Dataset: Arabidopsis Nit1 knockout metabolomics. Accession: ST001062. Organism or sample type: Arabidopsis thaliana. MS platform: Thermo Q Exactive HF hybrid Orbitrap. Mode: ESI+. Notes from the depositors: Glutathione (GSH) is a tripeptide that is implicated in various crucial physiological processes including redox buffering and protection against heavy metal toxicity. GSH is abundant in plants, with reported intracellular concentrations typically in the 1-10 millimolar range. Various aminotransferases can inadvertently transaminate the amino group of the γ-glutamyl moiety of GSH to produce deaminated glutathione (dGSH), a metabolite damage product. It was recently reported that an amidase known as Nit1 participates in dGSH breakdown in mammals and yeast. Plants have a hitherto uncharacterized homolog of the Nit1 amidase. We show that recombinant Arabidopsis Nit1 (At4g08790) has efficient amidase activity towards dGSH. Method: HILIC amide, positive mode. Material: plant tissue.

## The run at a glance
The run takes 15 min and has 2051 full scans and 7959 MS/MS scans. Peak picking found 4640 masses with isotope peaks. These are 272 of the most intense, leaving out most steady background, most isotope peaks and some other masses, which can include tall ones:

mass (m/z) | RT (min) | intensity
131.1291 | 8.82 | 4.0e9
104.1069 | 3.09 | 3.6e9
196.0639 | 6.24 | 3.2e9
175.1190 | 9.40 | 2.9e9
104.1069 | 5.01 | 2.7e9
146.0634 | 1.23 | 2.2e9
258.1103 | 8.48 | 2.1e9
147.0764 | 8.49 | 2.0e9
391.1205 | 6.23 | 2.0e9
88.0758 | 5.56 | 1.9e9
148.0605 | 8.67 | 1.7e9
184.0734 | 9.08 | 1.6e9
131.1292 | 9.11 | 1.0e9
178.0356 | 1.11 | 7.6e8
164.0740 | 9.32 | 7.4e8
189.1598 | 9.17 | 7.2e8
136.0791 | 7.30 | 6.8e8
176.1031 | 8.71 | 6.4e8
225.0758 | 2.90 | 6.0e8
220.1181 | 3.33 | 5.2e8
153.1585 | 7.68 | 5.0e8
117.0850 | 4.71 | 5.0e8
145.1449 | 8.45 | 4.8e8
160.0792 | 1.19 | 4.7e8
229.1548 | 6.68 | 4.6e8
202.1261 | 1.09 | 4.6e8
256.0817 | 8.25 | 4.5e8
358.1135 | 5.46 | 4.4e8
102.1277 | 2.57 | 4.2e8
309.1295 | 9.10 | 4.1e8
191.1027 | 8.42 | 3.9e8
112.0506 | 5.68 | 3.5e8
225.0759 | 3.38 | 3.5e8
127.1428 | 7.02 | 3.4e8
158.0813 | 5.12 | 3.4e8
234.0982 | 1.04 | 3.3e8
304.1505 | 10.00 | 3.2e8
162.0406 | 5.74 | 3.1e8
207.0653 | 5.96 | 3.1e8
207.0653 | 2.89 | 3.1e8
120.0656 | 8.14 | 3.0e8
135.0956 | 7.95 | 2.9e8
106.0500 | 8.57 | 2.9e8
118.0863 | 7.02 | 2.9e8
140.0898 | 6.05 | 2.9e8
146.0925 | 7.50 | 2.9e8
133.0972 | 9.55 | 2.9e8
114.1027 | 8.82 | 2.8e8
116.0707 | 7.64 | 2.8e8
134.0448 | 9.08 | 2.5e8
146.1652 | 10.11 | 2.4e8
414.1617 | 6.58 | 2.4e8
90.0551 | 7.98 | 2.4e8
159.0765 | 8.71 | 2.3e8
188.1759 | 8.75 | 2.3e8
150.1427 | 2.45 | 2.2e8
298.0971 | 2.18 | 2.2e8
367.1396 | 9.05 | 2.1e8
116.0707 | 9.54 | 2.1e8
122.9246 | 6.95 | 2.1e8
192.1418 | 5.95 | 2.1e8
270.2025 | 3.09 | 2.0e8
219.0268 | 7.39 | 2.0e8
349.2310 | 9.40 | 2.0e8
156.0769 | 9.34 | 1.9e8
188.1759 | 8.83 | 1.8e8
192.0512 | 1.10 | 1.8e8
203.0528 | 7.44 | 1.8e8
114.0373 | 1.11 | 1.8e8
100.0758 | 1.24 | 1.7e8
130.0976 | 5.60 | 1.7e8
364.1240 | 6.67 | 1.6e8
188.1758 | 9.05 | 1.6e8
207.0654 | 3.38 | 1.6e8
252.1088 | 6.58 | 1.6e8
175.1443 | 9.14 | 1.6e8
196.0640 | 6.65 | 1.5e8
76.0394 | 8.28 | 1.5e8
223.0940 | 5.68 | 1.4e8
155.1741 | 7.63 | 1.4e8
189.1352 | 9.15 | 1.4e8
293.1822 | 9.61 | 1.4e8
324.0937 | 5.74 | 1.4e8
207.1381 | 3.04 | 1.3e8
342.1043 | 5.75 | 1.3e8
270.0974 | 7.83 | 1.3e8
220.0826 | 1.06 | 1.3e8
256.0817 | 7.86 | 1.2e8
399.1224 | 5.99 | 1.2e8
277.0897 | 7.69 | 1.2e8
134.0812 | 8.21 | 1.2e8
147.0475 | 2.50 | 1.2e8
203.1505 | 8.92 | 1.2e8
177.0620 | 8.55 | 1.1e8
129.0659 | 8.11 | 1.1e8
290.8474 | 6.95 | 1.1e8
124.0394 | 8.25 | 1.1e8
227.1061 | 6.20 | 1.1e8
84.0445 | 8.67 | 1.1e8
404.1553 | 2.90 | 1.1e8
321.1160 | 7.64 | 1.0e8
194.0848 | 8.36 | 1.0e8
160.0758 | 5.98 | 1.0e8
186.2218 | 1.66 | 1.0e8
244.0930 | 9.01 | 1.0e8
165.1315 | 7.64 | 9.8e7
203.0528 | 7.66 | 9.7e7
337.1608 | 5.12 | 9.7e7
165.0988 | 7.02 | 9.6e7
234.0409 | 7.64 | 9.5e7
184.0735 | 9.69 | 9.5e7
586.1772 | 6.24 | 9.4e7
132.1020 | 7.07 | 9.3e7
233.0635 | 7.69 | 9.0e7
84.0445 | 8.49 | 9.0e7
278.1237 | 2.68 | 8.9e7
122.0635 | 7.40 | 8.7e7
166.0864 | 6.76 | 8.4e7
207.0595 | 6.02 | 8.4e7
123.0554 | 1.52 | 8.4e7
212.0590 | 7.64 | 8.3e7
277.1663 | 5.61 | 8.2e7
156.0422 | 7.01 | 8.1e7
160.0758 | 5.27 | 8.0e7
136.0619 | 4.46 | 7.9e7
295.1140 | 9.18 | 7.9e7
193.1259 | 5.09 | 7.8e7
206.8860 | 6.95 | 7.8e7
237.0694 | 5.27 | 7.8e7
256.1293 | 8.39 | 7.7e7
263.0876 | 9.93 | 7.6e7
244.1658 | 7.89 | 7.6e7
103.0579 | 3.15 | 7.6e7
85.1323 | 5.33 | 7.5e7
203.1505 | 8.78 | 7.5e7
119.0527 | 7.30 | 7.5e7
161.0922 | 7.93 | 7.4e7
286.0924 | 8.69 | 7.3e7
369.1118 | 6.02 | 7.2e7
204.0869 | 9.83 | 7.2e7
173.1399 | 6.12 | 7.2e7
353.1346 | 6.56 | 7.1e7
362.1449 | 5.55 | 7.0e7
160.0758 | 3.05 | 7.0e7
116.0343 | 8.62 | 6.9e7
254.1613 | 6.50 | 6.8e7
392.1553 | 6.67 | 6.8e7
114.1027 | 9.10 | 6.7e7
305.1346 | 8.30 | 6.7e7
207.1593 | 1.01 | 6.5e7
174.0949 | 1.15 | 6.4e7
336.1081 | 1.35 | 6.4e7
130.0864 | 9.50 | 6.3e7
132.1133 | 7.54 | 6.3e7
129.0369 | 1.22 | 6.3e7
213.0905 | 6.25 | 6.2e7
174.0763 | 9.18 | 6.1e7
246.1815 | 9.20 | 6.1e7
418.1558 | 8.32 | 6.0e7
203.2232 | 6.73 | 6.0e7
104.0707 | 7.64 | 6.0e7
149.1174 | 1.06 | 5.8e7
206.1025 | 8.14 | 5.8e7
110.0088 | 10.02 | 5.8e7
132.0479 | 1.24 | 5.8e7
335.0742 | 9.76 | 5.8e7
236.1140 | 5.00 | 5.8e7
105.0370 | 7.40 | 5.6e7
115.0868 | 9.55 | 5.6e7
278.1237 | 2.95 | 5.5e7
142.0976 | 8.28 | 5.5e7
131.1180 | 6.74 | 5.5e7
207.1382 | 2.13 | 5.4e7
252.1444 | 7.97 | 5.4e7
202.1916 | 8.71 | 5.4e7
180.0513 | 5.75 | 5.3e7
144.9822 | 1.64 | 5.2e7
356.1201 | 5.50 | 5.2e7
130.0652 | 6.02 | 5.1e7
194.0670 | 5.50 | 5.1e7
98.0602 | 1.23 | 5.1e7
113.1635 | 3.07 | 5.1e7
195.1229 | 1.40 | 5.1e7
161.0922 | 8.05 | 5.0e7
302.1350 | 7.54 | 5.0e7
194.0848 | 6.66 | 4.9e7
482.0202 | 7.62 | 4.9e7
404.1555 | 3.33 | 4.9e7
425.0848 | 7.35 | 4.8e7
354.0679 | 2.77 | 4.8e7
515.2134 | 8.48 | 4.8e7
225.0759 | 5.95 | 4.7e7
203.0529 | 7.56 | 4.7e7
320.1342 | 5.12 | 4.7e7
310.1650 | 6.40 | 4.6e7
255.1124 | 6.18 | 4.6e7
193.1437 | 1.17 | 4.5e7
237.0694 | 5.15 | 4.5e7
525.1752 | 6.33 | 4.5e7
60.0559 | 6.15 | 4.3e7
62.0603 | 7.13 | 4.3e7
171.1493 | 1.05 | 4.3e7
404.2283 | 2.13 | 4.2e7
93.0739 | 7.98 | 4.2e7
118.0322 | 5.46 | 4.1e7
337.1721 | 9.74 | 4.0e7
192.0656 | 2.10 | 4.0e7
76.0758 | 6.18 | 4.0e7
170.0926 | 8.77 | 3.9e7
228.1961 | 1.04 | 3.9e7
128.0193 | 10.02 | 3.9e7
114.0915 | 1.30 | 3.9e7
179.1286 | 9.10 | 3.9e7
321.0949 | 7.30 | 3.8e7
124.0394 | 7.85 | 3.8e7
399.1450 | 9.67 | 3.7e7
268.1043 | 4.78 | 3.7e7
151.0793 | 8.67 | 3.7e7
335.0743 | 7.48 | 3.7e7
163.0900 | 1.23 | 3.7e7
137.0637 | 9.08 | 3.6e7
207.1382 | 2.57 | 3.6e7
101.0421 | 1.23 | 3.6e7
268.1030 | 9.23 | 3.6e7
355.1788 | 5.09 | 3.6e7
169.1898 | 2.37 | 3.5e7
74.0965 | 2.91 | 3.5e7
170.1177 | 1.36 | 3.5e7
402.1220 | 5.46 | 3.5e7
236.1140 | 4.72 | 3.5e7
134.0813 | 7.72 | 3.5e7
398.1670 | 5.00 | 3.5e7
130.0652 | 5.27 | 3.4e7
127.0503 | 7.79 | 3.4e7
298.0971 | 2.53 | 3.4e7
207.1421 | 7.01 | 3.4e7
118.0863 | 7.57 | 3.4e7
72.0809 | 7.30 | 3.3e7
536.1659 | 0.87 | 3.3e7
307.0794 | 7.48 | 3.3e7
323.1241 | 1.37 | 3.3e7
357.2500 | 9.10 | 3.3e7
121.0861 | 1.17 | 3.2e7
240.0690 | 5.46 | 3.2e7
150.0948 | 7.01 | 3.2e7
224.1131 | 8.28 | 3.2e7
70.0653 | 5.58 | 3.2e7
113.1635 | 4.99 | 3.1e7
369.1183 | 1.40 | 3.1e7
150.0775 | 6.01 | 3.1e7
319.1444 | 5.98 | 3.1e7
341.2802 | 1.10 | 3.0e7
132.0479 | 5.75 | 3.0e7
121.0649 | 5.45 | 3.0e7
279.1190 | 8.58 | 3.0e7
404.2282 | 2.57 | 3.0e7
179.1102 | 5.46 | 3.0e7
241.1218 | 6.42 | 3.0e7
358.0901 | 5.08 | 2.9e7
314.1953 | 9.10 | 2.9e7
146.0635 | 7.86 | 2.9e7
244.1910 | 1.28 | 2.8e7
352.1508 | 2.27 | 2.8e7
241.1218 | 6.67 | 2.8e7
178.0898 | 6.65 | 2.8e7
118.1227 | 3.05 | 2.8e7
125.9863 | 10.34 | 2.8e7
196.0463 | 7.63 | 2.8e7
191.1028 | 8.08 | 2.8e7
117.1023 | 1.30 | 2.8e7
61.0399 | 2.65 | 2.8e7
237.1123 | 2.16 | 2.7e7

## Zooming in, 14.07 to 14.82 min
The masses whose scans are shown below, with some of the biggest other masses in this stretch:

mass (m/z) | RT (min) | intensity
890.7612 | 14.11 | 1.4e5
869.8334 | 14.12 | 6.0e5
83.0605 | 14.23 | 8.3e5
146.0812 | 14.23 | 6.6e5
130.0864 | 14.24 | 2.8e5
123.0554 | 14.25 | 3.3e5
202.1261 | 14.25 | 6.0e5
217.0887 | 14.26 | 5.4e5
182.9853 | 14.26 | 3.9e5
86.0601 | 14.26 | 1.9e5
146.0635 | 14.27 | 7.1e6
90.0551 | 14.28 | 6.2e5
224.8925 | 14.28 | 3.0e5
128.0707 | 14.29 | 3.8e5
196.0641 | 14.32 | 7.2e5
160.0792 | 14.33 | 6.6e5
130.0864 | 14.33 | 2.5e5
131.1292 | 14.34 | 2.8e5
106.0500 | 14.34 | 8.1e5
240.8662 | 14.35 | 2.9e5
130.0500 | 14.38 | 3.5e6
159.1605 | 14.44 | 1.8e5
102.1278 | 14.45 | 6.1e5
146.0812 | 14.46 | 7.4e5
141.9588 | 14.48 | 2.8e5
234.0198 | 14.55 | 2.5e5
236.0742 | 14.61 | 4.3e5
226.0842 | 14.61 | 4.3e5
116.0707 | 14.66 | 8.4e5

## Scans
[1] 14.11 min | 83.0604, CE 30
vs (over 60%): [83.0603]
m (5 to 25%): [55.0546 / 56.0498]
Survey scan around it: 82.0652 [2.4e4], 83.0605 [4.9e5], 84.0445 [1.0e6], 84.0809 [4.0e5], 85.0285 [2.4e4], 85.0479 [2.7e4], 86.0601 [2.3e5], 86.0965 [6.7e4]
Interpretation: Ion C4H7N2+, likely [M+H]+ of C4H6N2; structure open. (p = 0.93).
Structure candidates for C4H6N2 [M+H]+, most likely first: 21% Fomepizole, Cc1cn[nH]c1; 5% 4-methylimidazole, Cc1cnc[nH]1; 4% N-methylpyrazole, Cn1cccn1; 3% 5-methyl-1H-pyrazole, Cc1ccn[nH]1; 3% 1-Methylimidazole, Cn1ccnc1; 64% something else
Peak formulas, by exact mass: 56.0498 C3H6N+ loss of HCN; 83.0603 precursor

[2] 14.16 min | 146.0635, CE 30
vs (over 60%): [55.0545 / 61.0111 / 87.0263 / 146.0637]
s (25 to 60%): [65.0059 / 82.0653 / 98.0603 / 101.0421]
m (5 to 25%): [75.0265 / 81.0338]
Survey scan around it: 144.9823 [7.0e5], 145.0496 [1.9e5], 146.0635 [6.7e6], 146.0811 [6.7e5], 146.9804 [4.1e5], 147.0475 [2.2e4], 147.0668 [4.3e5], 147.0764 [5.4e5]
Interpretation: Ion formula C6H12NOS+; adduct and structure open. (p = 1.00). Likely class: Sulfoxides.
Peak formulas, by exact mass: 55.0545 C4H7+ loss of C2H5NOS; 61.0111 C2H5S+ loss of C4H7NO; 65.0059 CH5OS+ loss of C5H7N; 75.0265 C3H7S+ loss of C3H5NO; 81.0338 C5H5O+; 82.0653 C5H8N+ loss of CH4OS; 87.0263 C4H7S+ loss of C2H5NO; 98.0603 C5H8NO+ loss of CH4S; 101.0421 C5H9S+ loss of CH3NO; 146.0637 precursor

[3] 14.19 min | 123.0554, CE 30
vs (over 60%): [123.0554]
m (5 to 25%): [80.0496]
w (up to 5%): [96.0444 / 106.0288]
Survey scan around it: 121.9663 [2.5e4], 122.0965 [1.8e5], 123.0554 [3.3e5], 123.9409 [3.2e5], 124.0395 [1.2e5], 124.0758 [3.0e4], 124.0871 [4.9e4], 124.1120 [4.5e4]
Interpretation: [M+H]+ of C6H6N2O, probably Nicotinamide, NC(=O)c1cccnc1. (p = 0.75). Likely class: Pyridines and derivatives.
Structure candidates for C6H6N2O [M+H]+, most likely first: 75% Nicotinamide, NC(=O)c1cccnc1; 25% something else
Peak formulas, by exact mass: 80.0496 C5H6N+ loss of HNCO; 96.0444 C5H6NO+ loss of HCN; 106.0288 C6H4NO+ loss of NH3; 123.0554 precursor

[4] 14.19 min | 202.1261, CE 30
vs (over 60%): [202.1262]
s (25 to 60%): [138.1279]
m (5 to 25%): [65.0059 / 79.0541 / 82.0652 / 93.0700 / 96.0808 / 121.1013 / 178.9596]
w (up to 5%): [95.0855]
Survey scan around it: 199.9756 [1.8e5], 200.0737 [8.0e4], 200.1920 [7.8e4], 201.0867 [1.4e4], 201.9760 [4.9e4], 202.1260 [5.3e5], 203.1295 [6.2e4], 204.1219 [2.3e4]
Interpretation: C10H19NOS, [M+H]+: 9-methanesulfinylnonanenitrile or an isomer (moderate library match). CS(=O)CCCCCCCCC#N. (Organosulfur compounds / Sulfoxides).
Peak formulas, by exact mass: 79.0541 C6H7+; 82.0652 C5H8N+ loss of C5H12OS; 93.0700 C7H9+; 95.0855 C7H11+ loss of C3H9NOS; 96.0808 C6H10N+ loss of C4H10OS; 121.1013 C9H13+; 138.1279 C9H16N+ loss of CH4OS; 202.1262 precursor

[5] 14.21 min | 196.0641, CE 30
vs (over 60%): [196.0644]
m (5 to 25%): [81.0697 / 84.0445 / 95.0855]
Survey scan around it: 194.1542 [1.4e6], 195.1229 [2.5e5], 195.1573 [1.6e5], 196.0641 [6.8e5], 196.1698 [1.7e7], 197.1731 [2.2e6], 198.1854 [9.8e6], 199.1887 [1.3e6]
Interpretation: [M+H]+ of C6H13NO4S, probably MES, O=S(=O)(O)CCN1CCOCC1. This scan alone may not settle the call. (p = 0.88) The spectrum may be mixed.
Structure candidates for C6H13NO4S [M+H]+, most likely first: 88% MES, O=S(=O)(O)CCN1CCOCC1; 12% something else
Peak formulas, by exact mass: 81.0697 C6H9+; 84.0445 C4H6NO+; 196.0644 precursor

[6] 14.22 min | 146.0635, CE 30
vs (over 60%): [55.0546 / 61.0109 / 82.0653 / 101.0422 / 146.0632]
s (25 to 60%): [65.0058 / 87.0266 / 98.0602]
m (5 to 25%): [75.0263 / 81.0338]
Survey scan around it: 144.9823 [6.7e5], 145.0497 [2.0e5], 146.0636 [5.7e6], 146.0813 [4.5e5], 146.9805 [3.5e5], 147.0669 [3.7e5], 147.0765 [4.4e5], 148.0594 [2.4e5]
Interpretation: Ion formula C6H12NOS+; adduct and structure open. (p = 1.00). Likely class: Sulfoxides.
Peak formulas, by exact mass: 55.0546 C4H7+ loss of C2H5NOS; 61.0109 C2H5S+ loss of C4H7NO; 65.0058 CH5OS+ loss of C5H7N; 75.0263 C3H7S+ loss of C3H5NO; 81.0338 C5H5O+; 82.0653 C5H8N+ loss of CH4OS; 87.0266 C4H7S+ loss of C2H5NO; 98.0602 C5H8NO+ loss of CH4S; 101.0422 C5H9S+ loss of CH3NO; 146.0632 precursor

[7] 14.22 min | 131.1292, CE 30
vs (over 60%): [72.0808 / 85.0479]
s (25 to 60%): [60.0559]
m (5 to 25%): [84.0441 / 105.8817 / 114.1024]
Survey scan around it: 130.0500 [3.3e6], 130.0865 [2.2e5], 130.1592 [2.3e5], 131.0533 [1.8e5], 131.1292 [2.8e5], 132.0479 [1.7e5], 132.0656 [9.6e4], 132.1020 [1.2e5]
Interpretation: [M+H]+ of C5H14N4; best candidate, uncertain: Agmatine, N=C(N)NCCCCN. (p = 0.69). Likely class: Organonitrogen compounds.
Structure candidates for C5H14N4 [M+H]+, most likely first: 69% Agmatine, N=C(N)NCCCCN; 31% something else
Peak formulas, by exact mass: 72.0808 C4H10N+ loss of CH5N3; 114.1024 C5H12N3+ loss of NH3

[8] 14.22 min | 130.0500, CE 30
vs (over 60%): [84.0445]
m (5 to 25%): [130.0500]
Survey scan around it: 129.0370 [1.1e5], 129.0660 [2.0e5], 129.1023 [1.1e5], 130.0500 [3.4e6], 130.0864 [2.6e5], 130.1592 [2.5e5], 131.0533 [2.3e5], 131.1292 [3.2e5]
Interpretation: Ion C5H8NO3+, likely [M+H]+ of C5H7NO3; structure open. (p = 0.76).
Structure candidates for C5H7NO3 [M+H]+, most likely first: 36% Pyroglutamic acid, O=C1CCC(C(=O)O)N1; 5% (3-methyl-4-oxoazetidin-2-yl) formate, CC1C(=O)NC1OC=O; 59% something else
Peak formulas, by exact mass: 84.0445 C4H6NO+ loss of CH2O2; 130.0500 precursor

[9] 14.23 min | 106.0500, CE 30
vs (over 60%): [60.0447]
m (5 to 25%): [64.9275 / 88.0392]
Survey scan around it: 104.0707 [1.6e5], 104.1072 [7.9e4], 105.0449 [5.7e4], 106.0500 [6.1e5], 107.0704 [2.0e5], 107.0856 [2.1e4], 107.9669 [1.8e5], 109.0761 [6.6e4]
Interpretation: [M+H]+ of C3H7NO3; best candidate, uncertain: SERINE, NC(CO)C(=O)O. (p = 0.62). Likely class: Carboxylic acids and derivatives.
Structure candidates for C3H7NO3 [M+H]+, most likely first: 62% SERINE, NC(CO)C(=O)O; 38% something else
Peak formulas, by exact mass: 60.0447 C2H6NO+ loss of CH2O2; 88.0392 C3H6NO2+ loss of H2O

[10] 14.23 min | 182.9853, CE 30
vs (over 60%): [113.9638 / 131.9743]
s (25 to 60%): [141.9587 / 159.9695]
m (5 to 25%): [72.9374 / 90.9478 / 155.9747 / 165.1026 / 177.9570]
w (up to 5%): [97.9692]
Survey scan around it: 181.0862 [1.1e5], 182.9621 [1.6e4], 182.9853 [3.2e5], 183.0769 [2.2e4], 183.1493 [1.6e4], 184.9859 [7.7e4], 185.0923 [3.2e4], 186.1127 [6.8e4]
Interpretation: Likely inorganic or metal-containing ion. (p = 0.80)

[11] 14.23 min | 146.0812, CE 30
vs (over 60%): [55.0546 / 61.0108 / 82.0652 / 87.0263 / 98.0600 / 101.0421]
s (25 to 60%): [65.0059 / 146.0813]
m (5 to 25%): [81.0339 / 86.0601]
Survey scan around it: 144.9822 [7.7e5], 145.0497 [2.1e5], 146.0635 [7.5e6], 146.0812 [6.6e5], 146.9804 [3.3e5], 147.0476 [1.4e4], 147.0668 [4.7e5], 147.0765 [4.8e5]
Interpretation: [M+H]+ of C6H11NO3; a weak lead is N-Isobutyrylglycine, CC(C)C(=O)NCC(=O)O or something close to it. (p = 0.66) The spectrum may be mixed.
Structure candidates for C6H11NO3 [M+H]+, most likely first: 27% N-Isobutyrylglycine, CC(C)C(=O)NCC(=O)O; 4% O=C(O)C1CCC(O)CN1; 69% something else
Peak formulas, by exact mass: 55.0546 C4H7+ loss of C2H5NO3; 81.0339 C5H5O+; 82.0652 C5H8N+ loss of CH2O2 + H2O; 86.0601 C4H8NO+ loss of C2H4O2; 98.0600 C5H8NO+ loss of CH4O2; 146.0813 precursor

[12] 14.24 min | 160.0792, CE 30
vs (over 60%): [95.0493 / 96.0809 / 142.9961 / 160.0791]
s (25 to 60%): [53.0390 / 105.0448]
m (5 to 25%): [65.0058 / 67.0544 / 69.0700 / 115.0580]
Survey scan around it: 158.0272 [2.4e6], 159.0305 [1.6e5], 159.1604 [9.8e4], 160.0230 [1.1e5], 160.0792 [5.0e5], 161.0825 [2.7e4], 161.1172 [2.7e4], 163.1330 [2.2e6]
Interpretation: [M+H]+ of C7H13NOS; best candidate, uncertain: 6-methylsulfinylhexanenitrile, C[S+]([O-])CCCCCC#N. (p = 0.52).
Structure candidates for C7H13NOS [M+H]+, most likely first: 52% 6-methylsulfinylhexanenitrile, C[S+]([O-])CCCCCC#N; 7% 6-(methylthio)hexanenitrile oxide, CSCCCCCC#[N+][O-]; 41% something else
Peak formulas, by exact mass: 53.0390 C4H5+ loss of C3H9NOS; 65.0058 CH5OS+ loss of C6H9N; 67.0544 C5H7+ loss of C2H7NOS; 69.0700 C5H9+ loss of C2H5NOS; 95.0493 C6H7O+; 96.0809 C6H10N+ loss of CH4OS; 115.0580 C6H11S+ loss of CH3NO; 160.0791 precursor

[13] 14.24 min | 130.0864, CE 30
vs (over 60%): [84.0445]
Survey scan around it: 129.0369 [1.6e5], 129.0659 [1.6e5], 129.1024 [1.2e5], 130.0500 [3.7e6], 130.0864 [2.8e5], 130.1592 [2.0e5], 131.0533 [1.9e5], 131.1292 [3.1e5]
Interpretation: [M+H]+ of C6H11NO2; best candidate, uncertain: Pipecolic acid, O=C(O)C1CCCCN1. (p = 0.65) Likely class: Carboxylic acids and derivatives. The spectrum may be mixed.
Structure candidates for C6H11NO2 [M+H]+, most likely first: 65% Pipecolic acid, O=C(O)C1CCCCN1; 35% something else
Peak formulas, by exact mass: 84.0445 C4H6NO+ loss of C2H6O

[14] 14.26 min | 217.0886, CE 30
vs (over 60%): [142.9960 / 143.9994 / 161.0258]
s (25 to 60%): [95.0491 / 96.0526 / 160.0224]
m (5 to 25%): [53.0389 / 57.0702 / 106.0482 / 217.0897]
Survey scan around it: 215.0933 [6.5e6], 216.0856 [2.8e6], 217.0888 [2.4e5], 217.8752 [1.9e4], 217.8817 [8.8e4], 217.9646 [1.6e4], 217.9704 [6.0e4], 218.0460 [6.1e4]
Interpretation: Reads as magnesium adduct ion (MgC4H16N3O4Na+). (p = 0.55)

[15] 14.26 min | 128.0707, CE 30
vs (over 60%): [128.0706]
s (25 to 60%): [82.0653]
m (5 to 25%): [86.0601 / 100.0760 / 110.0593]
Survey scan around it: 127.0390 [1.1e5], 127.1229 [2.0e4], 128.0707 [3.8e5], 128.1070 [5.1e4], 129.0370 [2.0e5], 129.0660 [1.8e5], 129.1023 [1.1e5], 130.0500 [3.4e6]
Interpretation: Ion C6H10NO2+, likely [M+H]+ of C6H9NO2; structure open. (p = 0.77).
Peak formulas, by exact mass: 82.0653 C5H8N+ loss of CH2O2; 86.0601 C4H8NO+ loss of C2H2O; 100.0760 C5H10NO+ loss of CO; 110.0593 C6H8NO+ loss of H2O; 128.0706 precursor

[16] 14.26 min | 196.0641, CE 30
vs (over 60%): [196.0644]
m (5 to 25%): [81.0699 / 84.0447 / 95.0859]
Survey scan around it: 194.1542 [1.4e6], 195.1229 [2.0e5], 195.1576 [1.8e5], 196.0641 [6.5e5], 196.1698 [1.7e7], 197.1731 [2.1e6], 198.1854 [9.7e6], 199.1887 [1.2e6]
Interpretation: Ion formula probably C6H14NO4S+. This scan alone may not settle the call. (p = 0.87) The spectrum may be mixed.
Peak formulas, by exact mass: 81.0699 C6H9+; 84.0447 C4H6NO+; 196.0644 precursor

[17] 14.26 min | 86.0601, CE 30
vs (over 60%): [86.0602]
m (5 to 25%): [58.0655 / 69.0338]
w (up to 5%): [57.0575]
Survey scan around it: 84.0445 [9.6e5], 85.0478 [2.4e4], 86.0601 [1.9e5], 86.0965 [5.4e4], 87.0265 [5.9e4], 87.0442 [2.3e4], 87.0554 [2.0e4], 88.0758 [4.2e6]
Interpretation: Ion C4H8NO+, likely [M+H]+ of C4H7NO; structure open. (p = 0.85).
Structure candidates for C4H7NO [M+H]+, most likely first: 17% 2-Pyrrolidinone, OC1=NCCC1; 6% Methacrylamide, C=C(C)C(N)=O; 77% something else
Peak formulas, by exact mass: 58.0655 C3H8N+ loss of CO; 69.0338 C4H5O+ loss of NH3; 86.0602 precursor

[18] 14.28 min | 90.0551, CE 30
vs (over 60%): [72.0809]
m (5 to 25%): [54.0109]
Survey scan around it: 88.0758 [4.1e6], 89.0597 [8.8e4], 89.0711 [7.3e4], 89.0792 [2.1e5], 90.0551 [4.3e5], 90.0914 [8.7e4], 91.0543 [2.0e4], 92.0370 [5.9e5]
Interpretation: Ion formula C3H8NO2+; adduct and structure open. This scan alone may not settle the call. Some main peaks are unassigned, so the spectrum may be mixed.

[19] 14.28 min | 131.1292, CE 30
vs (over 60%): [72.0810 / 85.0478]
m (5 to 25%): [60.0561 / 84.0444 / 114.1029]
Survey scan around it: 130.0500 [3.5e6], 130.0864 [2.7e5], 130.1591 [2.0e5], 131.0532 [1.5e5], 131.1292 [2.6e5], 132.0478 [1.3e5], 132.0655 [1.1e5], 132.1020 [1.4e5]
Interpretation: [M+H]+ of C5H14N4; best candidate, uncertain: Agmatine, N=C(N)NCCCCN. (p = 0.69). Likely class: Organonitrogen compounds.
Structure candidates for C5H14N4 [M+H]+, most likely first: 69% Agmatine, N=C(N)NCCCCN; 31% something else
Peak formulas, by exact mass: 72.0810 C4H10N+ loss of CH5N3; 114.1029 C5H12N3+ loss of NH3

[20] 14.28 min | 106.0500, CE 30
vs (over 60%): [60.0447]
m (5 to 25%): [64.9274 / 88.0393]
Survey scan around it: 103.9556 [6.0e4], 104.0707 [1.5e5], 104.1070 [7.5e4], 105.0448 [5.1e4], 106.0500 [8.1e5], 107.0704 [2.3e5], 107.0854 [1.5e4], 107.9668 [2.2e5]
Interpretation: [M+H]+ of C3H7NO3; best candidate, uncertain: SERINE, NC(CO)C(=O)O. (p = 0.62). Likely class: Carboxylic acids and derivatives.
Structure candidates for C3H7NO3 [M+H]+, most likely first: 62% SERINE, NC(CO)C(=O)O; 38% something else
Peak formulas, by exact mass: 60.0447 C2H6NO+ loss of CH2O2; 88.0393 C3H6NO2+ loss of H2O

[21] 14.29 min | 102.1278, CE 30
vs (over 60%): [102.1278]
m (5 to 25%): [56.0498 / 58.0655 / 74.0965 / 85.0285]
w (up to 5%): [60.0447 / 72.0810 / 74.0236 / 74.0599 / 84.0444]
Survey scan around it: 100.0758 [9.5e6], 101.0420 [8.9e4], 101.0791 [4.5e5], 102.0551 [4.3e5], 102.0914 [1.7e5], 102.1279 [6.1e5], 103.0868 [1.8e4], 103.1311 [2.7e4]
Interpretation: [M+H]+ of C6H15N; best candidate, uncertain: Triethylamine, CCN(CC)CC. The spectrum may be mixed.

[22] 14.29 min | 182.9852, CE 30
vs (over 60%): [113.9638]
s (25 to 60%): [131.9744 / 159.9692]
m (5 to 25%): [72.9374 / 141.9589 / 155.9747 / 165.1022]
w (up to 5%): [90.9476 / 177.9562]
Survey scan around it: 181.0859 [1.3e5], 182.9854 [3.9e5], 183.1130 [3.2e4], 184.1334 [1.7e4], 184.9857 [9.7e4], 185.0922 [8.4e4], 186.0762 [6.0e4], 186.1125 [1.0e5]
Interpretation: Likely inorganic or metal-containing ion. (p = 0.80)

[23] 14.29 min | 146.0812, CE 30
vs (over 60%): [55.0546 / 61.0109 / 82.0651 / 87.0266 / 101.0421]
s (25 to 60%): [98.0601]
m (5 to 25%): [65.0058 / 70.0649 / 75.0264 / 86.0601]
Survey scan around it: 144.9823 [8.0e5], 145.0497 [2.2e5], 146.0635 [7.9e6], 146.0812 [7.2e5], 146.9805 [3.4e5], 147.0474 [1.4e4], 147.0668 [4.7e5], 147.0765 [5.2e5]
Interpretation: [M+H]+ of C6H11NO3; a weak lead is N-Isobutyrylglycine, CC(C)C(=O)NCC(=O)O or something close to it. The spectrum may be mixed.

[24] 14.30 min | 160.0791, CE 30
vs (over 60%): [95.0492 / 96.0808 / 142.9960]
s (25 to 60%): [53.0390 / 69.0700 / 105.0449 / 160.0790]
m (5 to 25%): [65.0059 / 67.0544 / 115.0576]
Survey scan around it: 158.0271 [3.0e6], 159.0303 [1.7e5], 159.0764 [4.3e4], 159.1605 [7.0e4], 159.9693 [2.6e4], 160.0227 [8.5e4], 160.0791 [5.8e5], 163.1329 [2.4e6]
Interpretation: [M+H]+ of C7H13NOS; best candidate, uncertain: 6-methylsulfinylhexanenitrile, C[S+]([O-])CCCCCC#N. (p = 0.52).
Structure candidates for C7H13NOS [M+H]+, most likely first: 52% 6-methylsulfinylhexanenitrile, C[S+]([O-])CCCCCC#N; 7% 6-(methylthio)hexanenitrile oxide, CSCCCCCC#[N+][O-]; 41% something else
Peak formulas, by exact mass: 53.0390 C4H5+ loss of C3H9NOS; 65.0059 CH5OS+ loss of C6H9N; 67.0544 C5H7+ loss of C2H7NOS; 69.0700 C5H9+ loss of C2H5NOS; 95.0492 C6H7O+; 96.0808 C6H10N+ loss of CH4OS; 115.0576 C6H11S+ loss of CH3NO; 160.0790 precursor

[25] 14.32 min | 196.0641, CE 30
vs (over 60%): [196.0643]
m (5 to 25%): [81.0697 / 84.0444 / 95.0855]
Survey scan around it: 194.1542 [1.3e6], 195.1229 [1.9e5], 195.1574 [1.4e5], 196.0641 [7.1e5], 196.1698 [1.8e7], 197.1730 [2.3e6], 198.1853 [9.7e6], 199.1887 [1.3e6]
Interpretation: [M+H]+ of C6H13NO4S, probably MES, O=S(=O)(O)CCN1CCOCC1. This scan alone may not settle the call. (p = 0.88) The spectrum may be mixed.
Structure candidates for C6H13NO4S [M+H]+, most likely first: 88% MES, O=S(=O)(O)CCN1CCOCC1; 12% something else
Peak formulas, by exact mass: 81.0697 C6H9+; 84.0444 C4H6NO+; 196.0643 precursor

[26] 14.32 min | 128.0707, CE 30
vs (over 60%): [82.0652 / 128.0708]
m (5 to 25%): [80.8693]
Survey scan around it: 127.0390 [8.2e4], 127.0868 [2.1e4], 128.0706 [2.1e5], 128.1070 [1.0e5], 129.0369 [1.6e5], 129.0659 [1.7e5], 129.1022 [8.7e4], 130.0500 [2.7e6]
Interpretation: Ion formula C6H10NO2+; adduct and structure open. This scan alone may not settle the call. (p = 0.98).
Peak formulas, by exact mass: 82.0652 C5H8N+ loss of CH2O2; 128.0708 precursor

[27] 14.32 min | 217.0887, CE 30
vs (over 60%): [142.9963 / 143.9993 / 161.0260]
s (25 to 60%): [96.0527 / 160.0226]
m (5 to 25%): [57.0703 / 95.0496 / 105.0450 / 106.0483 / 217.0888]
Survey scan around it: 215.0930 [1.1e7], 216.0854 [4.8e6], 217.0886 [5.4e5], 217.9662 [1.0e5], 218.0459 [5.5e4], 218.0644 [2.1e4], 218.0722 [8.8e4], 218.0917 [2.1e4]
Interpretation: Reads as magnesium adduct ion (MgC4H16N3O4Na+). (p = 0.55)

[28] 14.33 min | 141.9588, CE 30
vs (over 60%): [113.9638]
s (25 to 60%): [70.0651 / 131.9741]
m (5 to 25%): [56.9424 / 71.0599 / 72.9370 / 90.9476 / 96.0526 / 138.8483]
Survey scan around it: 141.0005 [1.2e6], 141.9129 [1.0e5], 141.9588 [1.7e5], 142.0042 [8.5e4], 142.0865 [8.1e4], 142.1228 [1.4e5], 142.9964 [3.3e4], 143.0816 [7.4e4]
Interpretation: Likely inorganic or metal-containing ion. (p = 0.80) The spectrum may be mixed.

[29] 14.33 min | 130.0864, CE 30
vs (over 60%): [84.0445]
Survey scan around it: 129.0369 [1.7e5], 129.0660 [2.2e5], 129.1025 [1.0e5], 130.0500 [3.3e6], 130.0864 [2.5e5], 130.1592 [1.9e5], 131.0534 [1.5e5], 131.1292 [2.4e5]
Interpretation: [M+H]+ of C6H11NO2; best candidate, uncertain: Pipecolic acid, O=C(O)C1CCCCN1. (p = 0.65) Likely class: Carboxylic acids and derivatives. The spectrum may be mixed.
Structure candidates for C6H11NO2 [M+H]+, most likely first: 65% Pipecolic acid, O=C(O)C1CCCCN1; 35% something else
Peak formulas, by exact mass: 84.0445 C4H6NO+ loss of C2H6O

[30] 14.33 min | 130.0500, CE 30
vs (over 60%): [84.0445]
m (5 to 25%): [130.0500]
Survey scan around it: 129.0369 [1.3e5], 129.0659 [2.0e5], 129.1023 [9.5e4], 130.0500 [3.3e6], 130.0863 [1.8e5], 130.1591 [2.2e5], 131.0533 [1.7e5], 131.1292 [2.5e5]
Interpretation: Ion C5H8NO3+, likely [M+H]+ of C5H7NO3; structure open. (p = 0.71).
Structure candidates for C5H7NO3 [M+H]+, most likely first: 30% Pyroglutamic acid, O=C1CCC(C(=O)O)N1; 70% something else
Peak formulas, by exact mass: 84.0445 C4H6NO+ loss of CH2O2; 130.0500 precursor

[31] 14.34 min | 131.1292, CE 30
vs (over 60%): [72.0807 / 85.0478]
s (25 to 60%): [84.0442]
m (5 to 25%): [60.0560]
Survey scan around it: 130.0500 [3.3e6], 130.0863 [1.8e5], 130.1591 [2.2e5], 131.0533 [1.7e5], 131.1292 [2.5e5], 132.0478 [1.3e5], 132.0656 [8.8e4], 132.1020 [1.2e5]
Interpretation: Ion formula C5H15N4+; adduct and structure open. Some main peaks are unassigned, so the spectrum may be mixed.

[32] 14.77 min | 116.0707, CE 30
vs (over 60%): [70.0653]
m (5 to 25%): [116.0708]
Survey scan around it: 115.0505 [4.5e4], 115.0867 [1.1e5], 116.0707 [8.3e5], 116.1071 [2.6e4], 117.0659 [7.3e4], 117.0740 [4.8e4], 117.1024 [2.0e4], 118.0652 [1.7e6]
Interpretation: Ion C5H10NO2+, likely [M+H]+ of C5H9NO2; structure open. (p = 0.73). Likely class: Carboxylic acids and derivatives. This scan alone may not settle the call.
Structure candidates for C5H9NO2 [M+H]+, most likely first: 32% Proline, O=C(O)C1CCCN1; 68% something else
Peak formulas, by exact mass: 70.0653 C4H8N+ loss of CH2O2; 116.0708 precursor

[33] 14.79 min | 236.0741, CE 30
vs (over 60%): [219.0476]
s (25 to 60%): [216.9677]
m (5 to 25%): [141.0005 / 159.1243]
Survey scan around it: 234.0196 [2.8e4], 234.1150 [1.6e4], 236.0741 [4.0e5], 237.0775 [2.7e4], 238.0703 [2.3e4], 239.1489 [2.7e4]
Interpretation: Ion formula probably C12H14NO2S+. (p = 0.51).
Peak formulas, by exact mass: 141.0005 C6H5O2S+ loss of C6H9N; 219.0476 C12H11O2S+ loss of NH3

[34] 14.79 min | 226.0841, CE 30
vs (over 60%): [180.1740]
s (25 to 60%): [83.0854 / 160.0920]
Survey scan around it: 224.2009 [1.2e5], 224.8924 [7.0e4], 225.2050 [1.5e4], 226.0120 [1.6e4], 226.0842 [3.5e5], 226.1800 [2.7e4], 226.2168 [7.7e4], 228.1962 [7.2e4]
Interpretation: Ion formula C9H17KNO3+; adduct and structure open. This ion alone may not settle the call.

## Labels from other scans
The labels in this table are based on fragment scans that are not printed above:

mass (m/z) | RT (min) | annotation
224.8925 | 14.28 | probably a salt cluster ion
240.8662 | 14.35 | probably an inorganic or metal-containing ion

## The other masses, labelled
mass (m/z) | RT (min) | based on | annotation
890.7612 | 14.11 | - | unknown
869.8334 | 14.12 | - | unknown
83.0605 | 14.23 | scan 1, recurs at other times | probably C4H6N2 [M+H]+ (perhaps background, or a peak's tail)
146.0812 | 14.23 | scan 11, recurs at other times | tentatively N-Isobutyrylglycine or an isomer, C6H11NO3 [M+H]+ (the spectrum may be mixed) (perhaps background, or a peak's tail)
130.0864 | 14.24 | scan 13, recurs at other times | tentatively Pipecolic acid, C6H11NO2 [M+H]+ (the spectrum may be mixed) (perhaps background, or a peak's tail)
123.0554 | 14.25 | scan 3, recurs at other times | likely Nicotinamide, C6H6N2O [M+H]+ (perhaps background, or a peak's tail)
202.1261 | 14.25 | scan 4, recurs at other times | tentatively 9-methanesulfinylnonanenitrile or an isomer, C10H19NOS [M+H]+ (perhaps background, or a peak's tail)
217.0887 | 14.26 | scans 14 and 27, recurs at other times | probably a magnesium adduct ion (perhaps background, or a peak's tail)
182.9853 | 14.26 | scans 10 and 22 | probably an inorganic or metal-containing ion
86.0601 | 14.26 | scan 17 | probably C4H7NO [M+H]+
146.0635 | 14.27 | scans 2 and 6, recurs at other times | C6H12NOS+ (perhaps background, or a peak's tail)
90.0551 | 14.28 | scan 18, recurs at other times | probably C3H8NO2+ (the spectrum may be mixed) (perhaps background, or a peak's tail)
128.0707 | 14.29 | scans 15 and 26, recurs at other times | probably C6H9NO2 [M+H]+ (perhaps background, or a peak's tail)
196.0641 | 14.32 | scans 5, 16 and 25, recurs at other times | likely MES, C6H13NO4S [M+H]+ (the spectrum may be mixed), usually a lab contaminant (perhaps background, or a peak's tail)
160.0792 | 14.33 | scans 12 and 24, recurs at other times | tentatively 6-methylsulfinylhexanenitrile, C7H13NOS [M+H]+ (perhaps background, or a peak's tail)
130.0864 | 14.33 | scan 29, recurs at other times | tentatively Pipecolic acid, C6H11NO2 [M+H]+ (the spectrum may be mixed) (perhaps background, or a peak's tail)
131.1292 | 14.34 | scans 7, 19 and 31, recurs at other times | tentatively Agmatine, C5H14N4 [M+H]+ (perhaps background, or a peak's tail)
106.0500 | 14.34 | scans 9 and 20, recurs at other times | tentatively SERINE, C3H7NO3 [M+H]+ (perhaps background, or a peak's tail)
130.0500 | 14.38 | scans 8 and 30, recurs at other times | probably C5H7NO3 [M+H]+ (perhaps background, or a peak's tail)
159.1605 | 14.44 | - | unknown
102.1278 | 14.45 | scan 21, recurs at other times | tentatively Triethylamine, C6H15N [M+H]+ (the spectrum may be mixed), usually a lab contaminant (perhaps background, or a peak's tail)
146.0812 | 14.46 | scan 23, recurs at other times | tentatively N-Isobutyrylglycine or an isomer, C6H11NO3 [M+H]+ (the spectrum may be mixed) (perhaps background, or a peak's tail)
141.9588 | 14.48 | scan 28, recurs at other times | probably an inorganic or metal-containing ion (perhaps background, or a peak's tail)
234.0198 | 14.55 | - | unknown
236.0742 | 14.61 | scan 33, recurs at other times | tentatively C12H14NO2S+ (perhaps background, or a peak's tail)
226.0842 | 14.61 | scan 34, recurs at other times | probably C9H17KNO3+ (perhaps background, or a peak's tail)
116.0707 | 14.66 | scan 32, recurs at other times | probably C5H9NO2 [M+H]+ (perhaps background, or a peak's tail)